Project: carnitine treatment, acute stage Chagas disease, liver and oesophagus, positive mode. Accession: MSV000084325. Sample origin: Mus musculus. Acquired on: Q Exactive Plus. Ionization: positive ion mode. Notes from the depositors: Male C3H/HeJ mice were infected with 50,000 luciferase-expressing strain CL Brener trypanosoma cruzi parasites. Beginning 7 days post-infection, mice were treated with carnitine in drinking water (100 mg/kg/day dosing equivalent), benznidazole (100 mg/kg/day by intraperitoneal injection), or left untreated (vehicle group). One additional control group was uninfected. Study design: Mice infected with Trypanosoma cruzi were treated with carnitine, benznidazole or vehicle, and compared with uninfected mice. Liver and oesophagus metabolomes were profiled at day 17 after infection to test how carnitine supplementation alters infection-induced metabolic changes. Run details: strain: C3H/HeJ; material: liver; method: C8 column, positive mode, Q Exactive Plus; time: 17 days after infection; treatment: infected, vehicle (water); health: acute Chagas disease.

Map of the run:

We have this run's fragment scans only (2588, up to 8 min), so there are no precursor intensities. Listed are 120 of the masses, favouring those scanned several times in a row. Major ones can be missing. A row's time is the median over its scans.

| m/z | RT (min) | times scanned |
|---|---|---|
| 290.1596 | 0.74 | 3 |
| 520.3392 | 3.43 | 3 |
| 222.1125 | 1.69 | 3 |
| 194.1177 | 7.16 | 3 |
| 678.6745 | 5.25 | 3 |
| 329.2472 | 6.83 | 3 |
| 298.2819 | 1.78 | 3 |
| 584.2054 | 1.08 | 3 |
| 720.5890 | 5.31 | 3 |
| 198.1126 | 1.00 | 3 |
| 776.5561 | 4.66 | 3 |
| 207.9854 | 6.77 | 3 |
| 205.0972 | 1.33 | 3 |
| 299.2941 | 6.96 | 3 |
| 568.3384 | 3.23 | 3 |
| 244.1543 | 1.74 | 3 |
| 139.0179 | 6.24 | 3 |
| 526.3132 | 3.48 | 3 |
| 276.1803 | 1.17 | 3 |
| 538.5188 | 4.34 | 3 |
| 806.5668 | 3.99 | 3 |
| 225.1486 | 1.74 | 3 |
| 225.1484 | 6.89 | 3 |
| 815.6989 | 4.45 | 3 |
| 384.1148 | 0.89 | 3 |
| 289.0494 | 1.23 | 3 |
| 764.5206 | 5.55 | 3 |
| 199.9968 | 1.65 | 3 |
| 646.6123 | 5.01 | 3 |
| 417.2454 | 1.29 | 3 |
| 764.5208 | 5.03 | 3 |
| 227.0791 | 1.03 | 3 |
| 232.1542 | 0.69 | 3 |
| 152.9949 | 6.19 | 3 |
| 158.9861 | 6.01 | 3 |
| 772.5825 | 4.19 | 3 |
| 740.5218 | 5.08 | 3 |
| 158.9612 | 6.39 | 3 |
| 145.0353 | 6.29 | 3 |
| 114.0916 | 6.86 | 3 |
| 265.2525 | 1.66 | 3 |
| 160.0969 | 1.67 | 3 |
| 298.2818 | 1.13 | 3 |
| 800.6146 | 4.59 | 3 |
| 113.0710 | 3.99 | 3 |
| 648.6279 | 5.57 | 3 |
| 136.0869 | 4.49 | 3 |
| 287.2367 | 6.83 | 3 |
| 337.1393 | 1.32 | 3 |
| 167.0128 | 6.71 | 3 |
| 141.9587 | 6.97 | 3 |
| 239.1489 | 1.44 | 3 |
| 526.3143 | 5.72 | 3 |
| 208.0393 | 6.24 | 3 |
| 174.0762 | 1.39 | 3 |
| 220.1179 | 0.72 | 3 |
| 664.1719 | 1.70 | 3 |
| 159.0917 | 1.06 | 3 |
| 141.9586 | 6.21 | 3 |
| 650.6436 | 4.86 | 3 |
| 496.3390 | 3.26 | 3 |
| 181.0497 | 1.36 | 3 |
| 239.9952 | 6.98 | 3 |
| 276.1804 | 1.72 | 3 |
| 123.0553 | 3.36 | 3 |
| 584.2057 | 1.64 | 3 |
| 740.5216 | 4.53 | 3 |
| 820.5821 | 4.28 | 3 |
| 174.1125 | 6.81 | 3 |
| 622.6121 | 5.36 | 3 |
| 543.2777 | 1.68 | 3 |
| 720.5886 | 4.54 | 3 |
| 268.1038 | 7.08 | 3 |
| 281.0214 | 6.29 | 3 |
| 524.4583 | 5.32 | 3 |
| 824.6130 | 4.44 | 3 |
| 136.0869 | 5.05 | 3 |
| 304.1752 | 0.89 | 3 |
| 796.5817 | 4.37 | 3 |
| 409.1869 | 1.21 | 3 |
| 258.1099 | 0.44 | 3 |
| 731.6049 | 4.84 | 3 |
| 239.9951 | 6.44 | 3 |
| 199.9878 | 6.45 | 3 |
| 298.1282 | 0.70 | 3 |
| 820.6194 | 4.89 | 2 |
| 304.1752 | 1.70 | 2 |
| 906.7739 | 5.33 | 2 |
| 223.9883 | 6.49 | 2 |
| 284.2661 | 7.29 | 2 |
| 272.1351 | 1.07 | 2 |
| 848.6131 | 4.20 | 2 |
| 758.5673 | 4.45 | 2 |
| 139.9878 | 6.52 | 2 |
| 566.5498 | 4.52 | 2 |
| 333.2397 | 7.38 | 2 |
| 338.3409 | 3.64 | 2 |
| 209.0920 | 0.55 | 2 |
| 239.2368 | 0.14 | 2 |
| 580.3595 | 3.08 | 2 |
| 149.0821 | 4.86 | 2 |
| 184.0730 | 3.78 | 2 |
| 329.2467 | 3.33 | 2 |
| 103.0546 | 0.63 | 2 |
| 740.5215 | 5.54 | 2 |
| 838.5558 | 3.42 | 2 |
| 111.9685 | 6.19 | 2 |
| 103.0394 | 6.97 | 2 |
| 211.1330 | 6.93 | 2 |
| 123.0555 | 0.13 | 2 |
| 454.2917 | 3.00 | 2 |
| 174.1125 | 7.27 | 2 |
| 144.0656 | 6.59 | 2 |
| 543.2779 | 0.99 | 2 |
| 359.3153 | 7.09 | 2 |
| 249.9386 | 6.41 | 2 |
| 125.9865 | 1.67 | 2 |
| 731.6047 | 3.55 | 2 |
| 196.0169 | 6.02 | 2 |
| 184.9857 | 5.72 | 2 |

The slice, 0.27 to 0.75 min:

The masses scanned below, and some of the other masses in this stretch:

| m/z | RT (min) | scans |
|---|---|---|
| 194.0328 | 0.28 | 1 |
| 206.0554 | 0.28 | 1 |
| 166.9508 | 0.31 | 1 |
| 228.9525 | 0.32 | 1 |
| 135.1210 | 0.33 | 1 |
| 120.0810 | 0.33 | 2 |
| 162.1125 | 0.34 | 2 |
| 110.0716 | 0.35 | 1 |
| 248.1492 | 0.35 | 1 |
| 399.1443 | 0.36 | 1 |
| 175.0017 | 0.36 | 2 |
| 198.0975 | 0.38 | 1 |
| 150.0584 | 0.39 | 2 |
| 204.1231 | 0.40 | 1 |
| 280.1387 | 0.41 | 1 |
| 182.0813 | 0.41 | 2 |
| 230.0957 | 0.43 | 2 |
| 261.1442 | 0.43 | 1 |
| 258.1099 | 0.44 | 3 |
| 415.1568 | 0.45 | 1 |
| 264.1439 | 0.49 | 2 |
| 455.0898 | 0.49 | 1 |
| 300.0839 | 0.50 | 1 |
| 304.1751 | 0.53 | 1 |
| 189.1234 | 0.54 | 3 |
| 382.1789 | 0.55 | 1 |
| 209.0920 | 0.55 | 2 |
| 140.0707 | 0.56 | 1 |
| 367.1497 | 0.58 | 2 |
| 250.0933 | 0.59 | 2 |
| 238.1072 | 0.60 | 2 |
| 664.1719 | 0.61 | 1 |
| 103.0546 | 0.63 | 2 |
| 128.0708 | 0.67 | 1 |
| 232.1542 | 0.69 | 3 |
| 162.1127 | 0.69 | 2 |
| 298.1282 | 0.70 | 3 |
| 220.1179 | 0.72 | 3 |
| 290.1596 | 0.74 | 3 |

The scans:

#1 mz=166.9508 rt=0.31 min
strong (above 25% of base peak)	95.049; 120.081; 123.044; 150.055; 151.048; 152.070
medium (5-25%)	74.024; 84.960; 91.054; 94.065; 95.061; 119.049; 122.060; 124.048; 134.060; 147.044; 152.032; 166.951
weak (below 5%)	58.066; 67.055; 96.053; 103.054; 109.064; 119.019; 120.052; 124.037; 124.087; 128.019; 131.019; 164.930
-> Unknown.

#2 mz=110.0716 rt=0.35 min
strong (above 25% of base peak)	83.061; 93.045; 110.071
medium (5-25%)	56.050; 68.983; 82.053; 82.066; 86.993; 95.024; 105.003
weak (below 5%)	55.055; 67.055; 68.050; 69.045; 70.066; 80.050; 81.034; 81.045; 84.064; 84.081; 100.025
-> Ion C5H8N3+, likely [M+H]+ of C5H7N3; structure open. (p = 0.96).
Assigned peaks: m/z 55.055 C4H7+ (CHN3 lost); m/z 56.050 C3H6N+ (C2H2N2 lost); m/z 69.045 C3H5N2+ (C2H3N lost); m/z 70.066 C4H8N+ (CN2 lost); m/z 81.045 C4H5N2+ (CH3N lost); m/z 83.061 C4H7N2+ (HCN lost); m/z 93.045 C5H5N2+ (NH3 lost); m/z 110.071 C5H8N3+ precursor
Candidates for C5H7N3 [M+H]+, with the chance of each: 2-(1H-imidazol-5-yl)ethenamine, NC=Cc1cnc[nH]1: 0.16; none of these: 0.84

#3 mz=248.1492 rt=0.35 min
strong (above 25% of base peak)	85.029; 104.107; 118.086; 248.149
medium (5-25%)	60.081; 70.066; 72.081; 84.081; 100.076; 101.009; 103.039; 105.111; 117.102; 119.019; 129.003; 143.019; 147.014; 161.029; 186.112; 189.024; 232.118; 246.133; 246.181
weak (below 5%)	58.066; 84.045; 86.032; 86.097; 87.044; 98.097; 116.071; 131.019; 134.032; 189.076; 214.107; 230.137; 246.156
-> Level 3: CAR 4:0;O | C11H21NO5 | [M+H]+. The places of the oxygens and of any double bond are not determined.
Assigned peaks: m/z 58.066 C3H8N+ (C8H14O5 lost); m/z 60.081 C3H10N+ (C8H12O5 lost); m/z 70.066 C4H8N+ (C7H14O5 lost); m/z 72.081 C4H10N+ (C7H12O5 lost); m/z 84.081 C5H10N+ (C6H12O5 lost); m/z 85.029 C4H5O2+ (C7H17NO3 lost); m/z 100.076 C5H10NO+ (C6H12O4 lost); m/z 103.039 C4H7O3+ (C7H15NO2 lost); m/z 104.107 C5H14NO+ (C6H8O4 lost); m/z 118.086 C5H12NO2+ (C6H10O3 lost); m/z 186.112 C9H16NO3+ (C2H6O2 lost); m/z 189.076 C8H13O5+ (C3H9N lost); m/z 232.118 C10H18NO5+ (CH4 lost); m/z 248.149 C11H22NO5+ precursor

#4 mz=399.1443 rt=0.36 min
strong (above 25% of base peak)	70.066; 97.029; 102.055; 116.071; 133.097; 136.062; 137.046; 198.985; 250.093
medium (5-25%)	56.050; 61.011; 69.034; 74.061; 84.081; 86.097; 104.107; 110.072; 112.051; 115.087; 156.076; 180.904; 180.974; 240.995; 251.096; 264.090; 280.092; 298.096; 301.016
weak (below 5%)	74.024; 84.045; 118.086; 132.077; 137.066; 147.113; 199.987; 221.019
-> C15H23N6O5S, [M]+: S-adenosyl-L-methionine or an isomer (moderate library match). C[S+](CCC(N)C(=O)O)CC1OC(n2cnc3c(N)ncnc32)C(O)C1O.
Assigned peaks: m/z 56.050 C3H6N+; m/z 61.011 C2H5S+; m/z 69.034 C4H5O+; m/z 74.024 C2H4NO2+; m/z 74.061 C3H8NO+; m/z 84.045 C4H6NO+; m/z 97.029 C5H5O2+; m/z 102.055 C4H8NO2+; m/z 136.062 C5H6N5+; m/z 250.093 C10H12N5O3+ (C5H11NO2S lost); m/z 298.096 C11H16N5O3S+ (C4H7NO2 lost)

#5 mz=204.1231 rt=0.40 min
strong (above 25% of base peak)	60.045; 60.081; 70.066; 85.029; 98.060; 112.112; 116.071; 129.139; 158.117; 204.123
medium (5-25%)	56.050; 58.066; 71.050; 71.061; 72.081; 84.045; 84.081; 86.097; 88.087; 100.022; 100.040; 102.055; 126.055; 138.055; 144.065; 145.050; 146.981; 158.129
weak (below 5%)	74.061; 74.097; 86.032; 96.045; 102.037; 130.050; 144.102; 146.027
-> The ion is C9H18NO4+. (p = 1.00).
Assigned peaks: m/z 56.050 C3H6N+ (C6H12O4 lost); m/z 58.066 C3H8N+ (C6H10O4 lost); m/z 60.045 C2H6NO+ (C7H12O3 lost); m/z 60.081 C3H10N+ (C6H8O4 lost); m/z 70.066 C4H8N+ (C5H10O4 lost); m/z 71.050 C4H7O+ (C5H11NO3 lost); m/z 72.081 C4H10N+ (C5H8O4 lost); m/z 84.045 C4H6NO+ (C5H12O3 lost); m/z 84.081 C5H10N+ (C4H8O4 lost); m/z 85.029 C4H5O2+ (C5H13NO2 lost); m/z 86.097 C5H12N+ (C4H6O4 lost); m/z 98.060 C5H8NO+ (C4H10O3 lost); m/z 100.040 C4H6NO2+ (C5H12O2 lost); m/z 102.055 C4H8NO2+ (C5H10O2 lost); m/z 112.112 C7H14N+ (C2H4O4 lost); m/z 116.071 C5H10NO2+ (C4H8O2 lost); m/z 126.055 C6H8NO2+; m/z 130.050 C5H8NO3+ (C4H10O lost); m/z 138.055 C7H8NO2+; m/z 144.065 C6H10NO3+ (C3H8O lost); m/z 144.102 C7H14NO2+ (C2H4O2 lost); m/z 145.050 C6H9O4+ (C3H9N lost); m/z 158.117 C8H16NO2+ (CH2O2 lost); m/z 204.123 C9H18NO4+ precursor

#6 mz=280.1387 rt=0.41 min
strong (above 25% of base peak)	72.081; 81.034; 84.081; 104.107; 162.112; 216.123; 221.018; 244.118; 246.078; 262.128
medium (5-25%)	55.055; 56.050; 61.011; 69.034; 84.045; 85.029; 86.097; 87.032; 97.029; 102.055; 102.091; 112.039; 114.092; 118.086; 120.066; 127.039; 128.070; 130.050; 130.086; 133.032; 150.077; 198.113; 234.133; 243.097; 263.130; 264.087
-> Ion C11H22NO7+, likely [M+H]+ of C11H21NO7; structure open. (p = 0.97).
Assigned peaks: m/z 55.055 C4H7+; m/z 56.050 C3H6N+; m/z 69.034 C4H5O+; m/z 72.081 C4H10N+; m/z 81.034 C5H5O+; m/z 84.045 C4H6NO+ (C7H16O6 lost); m/z 84.081 C5H10N+ (C6H12O7 lost); m/z 85.029 C4H5O2+ (C7H17NO5 lost); m/z 86.097 C5H12N+ (C6H10O7 lost); m/z 97.029 C5H5O2+; m/z 102.055 C4H8NO2+ (C7H14O5 lost); m/z 102.091 C5H12NO+ (C6H10O6 lost); m/z 104.107 C5H14NO+ (C6H8O6 lost); m/z 112.039 C5H6NO2+; m/z 114.092 C6H12NO+ (C5H10O6 lost); m/z 118.086 C5H12NO2+ (C6H10O5 lost); m/z 120.066 C4H10NO3+ (C7H12O4 lost); m/z 127.039 C6H7O3+; m/z 128.070 C6H10NO2+ (C5H12O5 lost); m/z 130.050 C5H8NO3+ (C6H14O4 lost); m/z 130.086 C6H12NO2+ (C5H10O5 lost); m/z 150.077 C5H12NO4+ (C6H10O3 lost); m/z 162.112 C7H16NO3+ (C4H6O4 lost); m/z 198.113 C10H16NO3+; m/z 216.123 C10H18NO4+ (CH2O2 + H2O lost); m/z 234.133 C10H20NO5+ (CH2O2 lost); m/z 244.118 C11H18NO5+ (2 H2O lost); m/z 262.128 C11H20NO6+ (H2O lost)
Candidates for C11H21NO7 [M+H]+, with the chance of each: N-(1-Deoxy-1-fructosyl)valine, CC(C)C(NCC1(O)OC(CO)C(O)C1O)C(=O)O: 0.07; CC(C)C(N)C(=O)OCC(=O)C(O)C(O)C(O)CO: 0.07; N-(1-deoxy-fructopyranos-1-yl)-valine betaine, CC(C)C(NCC1(O)OCC(O)C(O)C1O)C(=O)O: 0.07; CC(C)C(NCC(=O)C(O)C(O)C(O)CO)C(=O)O: 0.06; CC(C)C(N)C(=O)OCC1(O)OC(CO)C(O)C1O: 0.03; none of these: 0.70

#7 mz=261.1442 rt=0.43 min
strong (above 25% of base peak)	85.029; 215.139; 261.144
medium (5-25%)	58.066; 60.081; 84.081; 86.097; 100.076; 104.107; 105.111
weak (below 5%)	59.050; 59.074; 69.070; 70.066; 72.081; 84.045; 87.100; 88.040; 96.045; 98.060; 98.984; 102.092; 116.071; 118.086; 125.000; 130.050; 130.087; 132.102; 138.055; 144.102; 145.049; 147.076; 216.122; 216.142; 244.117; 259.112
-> The ion is C11H21N2O5+. (p = 0.99). Likely class: Carboxylic acids and derivatives.
Assigned peaks: m/z 58.066 C3H8N+; m/z 59.050 C3H7O+; m/z 60.081 C3H10N+; m/z 70.066 C4H8N+ (C7H13NO5 lost); m/z 72.081 C4H10N+ (C7H11NO5 lost); m/z 84.045 C4H6NO+ (C7H15NO4 lost); m/z 84.081 C5H10N+ (C6H11NO5 lost); m/z 85.029 C4H5O2+ (C7H16N2O3 lost); m/z 86.097 C5H12N+ (C6H9NO5 lost); m/z 88.040 C3H6NO2+ (C8H15NO3 lost); m/z 98.060 C5H8NO+ (C6H13NO4 lost); m/z 100.076 C5H10NO+ (C6H11NO4 lost); m/z 104.107 C5H14NO+ (C6H7NO4 lost); m/z 118.086 C5H12NO2+ (C6H9NO3 lost); m/z 130.050 C5H8NO3+ (C6H13NO2 lost); m/z 138.055 C7H8NO2+; m/z 144.102 C7H14NO2+ (C4H7NO3 lost); m/z 145.049 C6H9O4+ (C5H12N2O lost); m/z 147.076 C5H11N2O3+ (C6H10O2 lost); m/z 215.139 C10H19N2O3+ (CH2O2 lost); m/z 216.122 C10H18NO4+ (CH3NO lost); m/z 261.144 C11H21N2O5+ precursor
Candidates for C11H20N2O5 [M+H]+, with the chance of each: gamma-Glu-Ile, CCC(C)C(NC(=O)CCC(N)C(=O)O)C(=O)O: 0.11; gamma-Glutamylleucine, CC(C)CC(NC(=O)CCC(N)C(=O)O)C(=O)O: 0.05; none of these: 0.84

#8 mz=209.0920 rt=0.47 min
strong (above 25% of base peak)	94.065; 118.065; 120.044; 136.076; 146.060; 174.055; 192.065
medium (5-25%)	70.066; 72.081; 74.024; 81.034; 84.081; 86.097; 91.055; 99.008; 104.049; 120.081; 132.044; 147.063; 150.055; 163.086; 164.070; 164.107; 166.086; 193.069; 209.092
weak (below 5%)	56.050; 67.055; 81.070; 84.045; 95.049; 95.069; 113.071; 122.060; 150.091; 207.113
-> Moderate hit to Kynurenine, Nc1ccccc1C(=O)CC(N)C(=O)O; C10H12N2O3 as [M+H]+. The formula is firmer than the structure. Class: Organooxygen compounds.
Assigned peaks: m/z 74.024 C2H4NO2+ (C8H9NO lost); m/z 94.065 C6H8N+ (C4H5NO3 lost); m/z 99.008 C4H3O3+ (C6H10N2 lost); m/z 104.049 C7H6N+ (C3H7NO3 lost); m/z 118.065 C8H8N+ (C2H5NO3 lost); m/z 120.044 C7H6NO+ (C3H7NO2 lost); m/z 132.044 C8H6NO+ (C2H7NO2 lost); m/z 136.076 C8H10NO+ (C2H3NO2 lost); m/z 146.060 C9H8NO+ (CH5NO2 lost); m/z 150.055 C8H8NO2+ (C2H5NO lost); m/z 163.086 C9H11N2O+ (CH2O2 lost); m/z 164.070 C9H10NO2+ (CH3NO lost); m/z 174.055 C10H8NO2+ (H2O + NH3 lost); m/z 192.065 C10H10NO3+ (NH3 lost); m/z 209.092 C10H13N2O3+ precursor

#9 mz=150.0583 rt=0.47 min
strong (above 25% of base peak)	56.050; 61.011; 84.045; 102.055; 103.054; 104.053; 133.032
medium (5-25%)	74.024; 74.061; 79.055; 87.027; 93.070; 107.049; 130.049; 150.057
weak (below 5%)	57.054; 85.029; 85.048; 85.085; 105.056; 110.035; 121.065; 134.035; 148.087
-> C5H11NO2S, seen as [M+H]+. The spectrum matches Methionine, CSCCC(N)C(=O)O (MSI level 2). Regioisomers cannot be ruled out by MS2.
Assigned peaks: m/z 56.050 C3H6N+ (C2H6O2S lost); m/z 61.011 C2H5S+ (C3H7NO2 lost); m/z 74.024 C2H4NO2+ (C3H8S lost); m/z 74.061 C3H8NO+ (C2H4OS lost); m/z 84.045 C4H6NO+; m/z 85.029 C4H5O2+; m/z 87.027 C4H7S+ (CH5NO2 lost); m/z 102.055 C4H8NO2+ (CH4S lost); m/z 104.053 C4H10NS+ (CH2O2 lost); m/z 133.032 C5H9O2S+ (NH3 lost); m/z 150.057 C5H12NO2S+ precursor

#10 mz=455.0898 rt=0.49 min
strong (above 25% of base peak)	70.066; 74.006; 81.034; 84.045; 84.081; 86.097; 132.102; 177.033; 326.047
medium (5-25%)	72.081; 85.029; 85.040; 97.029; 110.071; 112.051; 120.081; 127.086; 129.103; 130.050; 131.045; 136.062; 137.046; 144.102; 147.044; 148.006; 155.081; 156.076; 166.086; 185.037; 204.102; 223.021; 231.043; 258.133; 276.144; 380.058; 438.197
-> Precursor loses C2H5NO2 to 380.058, C5H7NO3 to 326.047. Small ions: 130.050 C5H8NO3+, 129.103 C6H13N2O+, 120.081 C8H10N+, 112.051 C4H6N3O+, 110.071 C5H8N3+, 97.029 C5H5O2+, 86.097 C5H12N+, 85.040 C3H5N2O+, 85.029 C4H5O2+, 84.081 C5H10N+, 84.045 C4H6NO+, 81.034 C5H5O+, 72.081 C4H10N+, 70.066 C4H8N+. Tentative formulas, best first: C14H23N4O9S2+ 0.16.

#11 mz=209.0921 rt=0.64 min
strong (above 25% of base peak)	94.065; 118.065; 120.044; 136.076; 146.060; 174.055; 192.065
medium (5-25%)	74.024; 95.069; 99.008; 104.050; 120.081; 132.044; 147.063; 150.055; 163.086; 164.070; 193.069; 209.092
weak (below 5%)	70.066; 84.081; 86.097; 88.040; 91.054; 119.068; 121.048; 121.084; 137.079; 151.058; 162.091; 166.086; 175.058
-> Putatively Kynurenine (C10H12N2O3, [M+H]+): Nc1ccccc1C(=O)CC(N)C(=O)O.
Assigned peaks: m/z 74.024 C2H4NO2+ (C8H9NO lost); m/z 88.040 C3H6NO2+ (C7H7NO lost); m/z 94.065 C6H8N+ from *c1ccccc1N; m/z 99.008 C4H3O3+ (C6H10N2 lost); m/z 104.050 C7H6N+ (C3H7NO3 lost); m/z 118.065 C8H8N+ (C2H5NO3 lost); m/z 120.044 C7H6NO+ from *C(=O)c1ccccc1N; m/z 132.044 C8H6NO+ (C2H7NO2 lost); m/z 136.076 C8H10NO+ from *CC(=O)c1ccccc1N; m/z 146.060 C9H8NO+ (CH5NO2 lost); m/z 150.055 C8H8NO2+ (C2H5NO lost); m/z 163.086 C9H11N2O+ (CH2O2 lost); m/z 164.070 C9H10NO2+ (CH3NO lost); m/z 174.055 C10H8NO2+ (H2O + NH3 lost); m/z 192.065 C10H10NO3+ (NH3 lost); m/z 209.092 C10H13N2O3+ precursor

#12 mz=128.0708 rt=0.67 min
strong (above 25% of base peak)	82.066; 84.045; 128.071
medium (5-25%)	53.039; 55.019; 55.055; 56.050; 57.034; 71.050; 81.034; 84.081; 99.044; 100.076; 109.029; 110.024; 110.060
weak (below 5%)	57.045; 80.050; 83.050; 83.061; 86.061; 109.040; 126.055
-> The ion is C6H10NO2+. (p = 1.00).
Assigned peaks: m/z 53.039 C4H5+ (C2H5NO2 lost); m/z 55.019 C3H3O+ (C3H7NO lost); m/z 55.055 C4H7+ (C2H3NO2 lost); m/z 56.050 C3H6N+ (C3H4O2 lost); m/z 57.034 C3H5O+ (C3H5NO lost); m/z 71.050 C4H7O+ (C2H3NO lost); m/z 81.034 C5H5O+ (CH5NO lost); m/z 82.066 C5H8N+ (CH2O2 lost); m/z 83.050 C5H7O+ (CH3NO lost); m/z 84.045 C4H6NO+ (C2H4O lost); m/z 84.081 C5H10N+ (CO2 lost); m/z 99.044 C5H7O2+ (CH3N lost); m/z 100.076 C5H10NO+ (CO lost); m/z 110.060 C6H8NO+ (H2O lost); m/z 128.071 C6H10NO2+ precursor

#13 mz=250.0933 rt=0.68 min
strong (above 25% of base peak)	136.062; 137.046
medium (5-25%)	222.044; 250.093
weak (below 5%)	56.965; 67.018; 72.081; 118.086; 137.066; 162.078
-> Ion C10H12N5O3+, likely [M+H]+ of C10H11N5O3; structure open. (p = 0.85).
Assigned peaks: m/z 136.062 C5H6N5+ (C5H6O3 lost); m/z 137.046 C5H5N4O+ (C5H7NO2 lost); m/z 250.093 C10H12N5O3+ precursor
Candidates for C10H11N5O3 [M+H]+, with the chance of each: Nc1ncnc2c1ncn2C1OC(CO)C2OC21: 0.11; Nc1ncnc2c1ncn2C1C=C(O)C(CO)O1 (in silico): 0.07; Nc1ncnc2c1ncn2C1OC(CO)=CC1O: 0.06; 2-(6-aminopurin-9-yl)-5-methylideneoxolane-3,4-diol, C=C1OC(n2cnc3c(N)ncnc32)C(O)C1O: 0.03; none of these: 0.73

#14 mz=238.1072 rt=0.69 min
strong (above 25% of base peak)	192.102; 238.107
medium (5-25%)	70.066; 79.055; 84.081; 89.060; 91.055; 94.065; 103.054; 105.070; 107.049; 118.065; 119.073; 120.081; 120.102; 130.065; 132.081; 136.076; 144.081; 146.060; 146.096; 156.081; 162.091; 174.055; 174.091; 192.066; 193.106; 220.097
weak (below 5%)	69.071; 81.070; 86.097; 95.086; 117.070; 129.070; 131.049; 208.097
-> Ion C12H16NO4+, likely [M+H]+ of C12H15NO4; structure open. (p = 0.88). Likely class: Carboxylic acids and derivatives.
Assigned peaks: m/z 69.071 C5H9+ (C7H7NO4 lost); m/z 70.066 C4H8N+ (C8H8O4 lost); m/z 79.055 C6H7+ (C6H9NO4 lost); m/z 81.070 C6H9+ (C6H7NO4 lost); m/z 84.081 C5H10N+ (C7H6O4 lost); m/z 86.097 C5H12N+ (C7H4O4 lost); m/z 89.060 C4H9O2+ (C8H7NO2 lost); m/z 91.055 C7H7+ (C5H9NO4 lost); m/z 94.065 C6H8N+ (C6H8O4 lost); m/z 95.086 C7H11+ (C5H5NO4 lost); m/z 103.054 C8H7+ (C4H9NO4 lost); m/z 105.070 C8H9+ (C4H7NO4 lost); m/z 107.049 C7H7O+ (C5H9NO3 lost); m/z 118.065 C8H8N+ (C4H8O4 lost); m/z 119.073 C8H9N+•; m/z 120.081 C8H10N+ (C4H6O4 lost); m/z 129.070 C10H9+ (C2H7NO4 lost); m/z 130.065 C9H8N+ (C3H8O4 lost); m/z 131.049 C9H7O+ (C3H9NO3 lost); m/z 132.081 C9H10N+ (C3H6O4 lost); m/z 136.076 C8H10NO+ (C4H6O3 lost); m/z 144.081 C10H10N+ (C2H6O4 lost); m/z 146.060 C9H8NO+ (C3H8O3 lost); m/z 146.096 C10H12N+ (C2H4O4 lost); m/z 156.081 C11H10N+; m/z 162.091 C10H12NO+ (C2H4O3 lost); m/z 174.055 C10H8NO2+; m/z 174.091 C11H12NO+ (CH2O2 + H2O lost); m/z 192.066 C10H10NO3+ (C2H6O lost); m/z 192.102 C11H14NO2+ (CH2O2 lost); m/z 208.097 C11H14NO3+ (CH2O lost); m/z 220.097 C12H14NO3+ (H2O lost); m/z 238.107 C12H16NO4+ precursor
Candidates for C12H15NO4 [M+H]+, with the chance of each: O=CC(CO)NC(Cc1ccccc1)C(=O)O (in silico): 0.12; none of these: 0.88

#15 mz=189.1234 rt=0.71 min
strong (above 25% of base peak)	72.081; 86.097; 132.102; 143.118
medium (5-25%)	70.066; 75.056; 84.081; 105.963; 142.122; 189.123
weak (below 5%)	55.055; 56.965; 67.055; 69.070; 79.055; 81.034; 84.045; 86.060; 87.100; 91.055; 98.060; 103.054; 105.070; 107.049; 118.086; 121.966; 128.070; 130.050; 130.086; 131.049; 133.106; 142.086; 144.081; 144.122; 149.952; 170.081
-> The ion is C8H17N2O3+. (p = 1.00). Likely class: Carboxylic acids and derivatives.
Assigned peaks: m/z 69.070 C5H9+ (C3H8N2O3 lost); m/z 70.066 C4H8N+ (C4H9NO3 lost); m/z 72.081 C4H10N+ (C4H7NO3 lost); m/z 75.056 C2H7N2O+ (C6H10O2 lost); m/z 84.045 C4H6NO+ (C4H11NO2 lost); m/z 84.081 C5H10N+ (C3H7NO3 lost); m/z 86.097 C5H12N+ (C3H5NO3 lost); m/z 107.049 C7H7O+; m/z 130.050 C5H8NO3+ (C3H9N lost); m/z 132.102 C6H14NO2+ (C2H3NO lost); m/z 143.118 C7H15N2O+ (CH2O2 lost); m/z 189.123 C8H17N2O3+ precursor

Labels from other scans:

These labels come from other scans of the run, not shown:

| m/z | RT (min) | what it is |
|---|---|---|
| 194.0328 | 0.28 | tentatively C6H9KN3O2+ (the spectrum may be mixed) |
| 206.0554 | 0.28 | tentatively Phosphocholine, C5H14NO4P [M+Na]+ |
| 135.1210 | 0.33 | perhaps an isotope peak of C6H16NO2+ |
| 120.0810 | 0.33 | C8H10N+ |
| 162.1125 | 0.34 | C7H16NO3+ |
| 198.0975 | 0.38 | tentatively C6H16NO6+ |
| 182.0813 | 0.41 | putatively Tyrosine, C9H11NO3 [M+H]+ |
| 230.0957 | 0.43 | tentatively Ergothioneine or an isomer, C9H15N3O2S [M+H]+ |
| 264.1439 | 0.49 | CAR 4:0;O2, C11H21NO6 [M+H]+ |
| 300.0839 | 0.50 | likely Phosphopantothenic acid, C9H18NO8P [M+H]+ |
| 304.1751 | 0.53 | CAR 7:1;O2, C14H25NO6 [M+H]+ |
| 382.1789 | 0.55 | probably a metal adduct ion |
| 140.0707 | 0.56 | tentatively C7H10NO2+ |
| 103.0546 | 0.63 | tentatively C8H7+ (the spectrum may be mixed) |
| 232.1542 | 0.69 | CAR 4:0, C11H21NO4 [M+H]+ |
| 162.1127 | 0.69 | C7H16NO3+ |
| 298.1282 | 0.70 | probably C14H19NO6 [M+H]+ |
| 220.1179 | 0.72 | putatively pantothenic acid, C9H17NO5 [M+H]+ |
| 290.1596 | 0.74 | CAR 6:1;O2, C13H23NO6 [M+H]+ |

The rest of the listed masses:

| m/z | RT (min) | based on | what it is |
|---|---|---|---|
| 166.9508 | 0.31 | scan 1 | unknown |
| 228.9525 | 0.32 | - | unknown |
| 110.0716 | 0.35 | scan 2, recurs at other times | probably C5H7N3 [M+H]+ (perhaps background, or a peak's tail) |
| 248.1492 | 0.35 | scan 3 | CAR 4:0;O, C11H21NO5 [M+H]+ |
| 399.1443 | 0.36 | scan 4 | tentatively S-adenosyl-L-methionine or an isomer, C15H23N6O5S [M]+ |
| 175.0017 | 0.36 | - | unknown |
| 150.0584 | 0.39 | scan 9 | putatively Methionine, C5H11NO2S [M+H]+ |
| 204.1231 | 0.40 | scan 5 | C9H18NO4+ |
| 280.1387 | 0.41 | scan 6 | probably C11H21NO7 [M+H]+ |
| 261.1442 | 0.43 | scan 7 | C11H21N2O5+ |
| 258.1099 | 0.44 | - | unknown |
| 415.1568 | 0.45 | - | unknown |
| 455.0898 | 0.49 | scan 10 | unknown |
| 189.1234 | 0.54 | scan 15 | C8H17N2O3+ |
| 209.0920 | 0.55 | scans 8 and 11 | putatively Kynurenine, C10H12N2O3 [M+H]+ |
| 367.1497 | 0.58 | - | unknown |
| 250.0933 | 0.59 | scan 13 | probably C10H11N5O3 [M+H]+ |
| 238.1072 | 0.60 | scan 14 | probably C12H15NO4 [M+H]+ |
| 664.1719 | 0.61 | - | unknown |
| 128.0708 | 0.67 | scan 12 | C6H10NO2+ |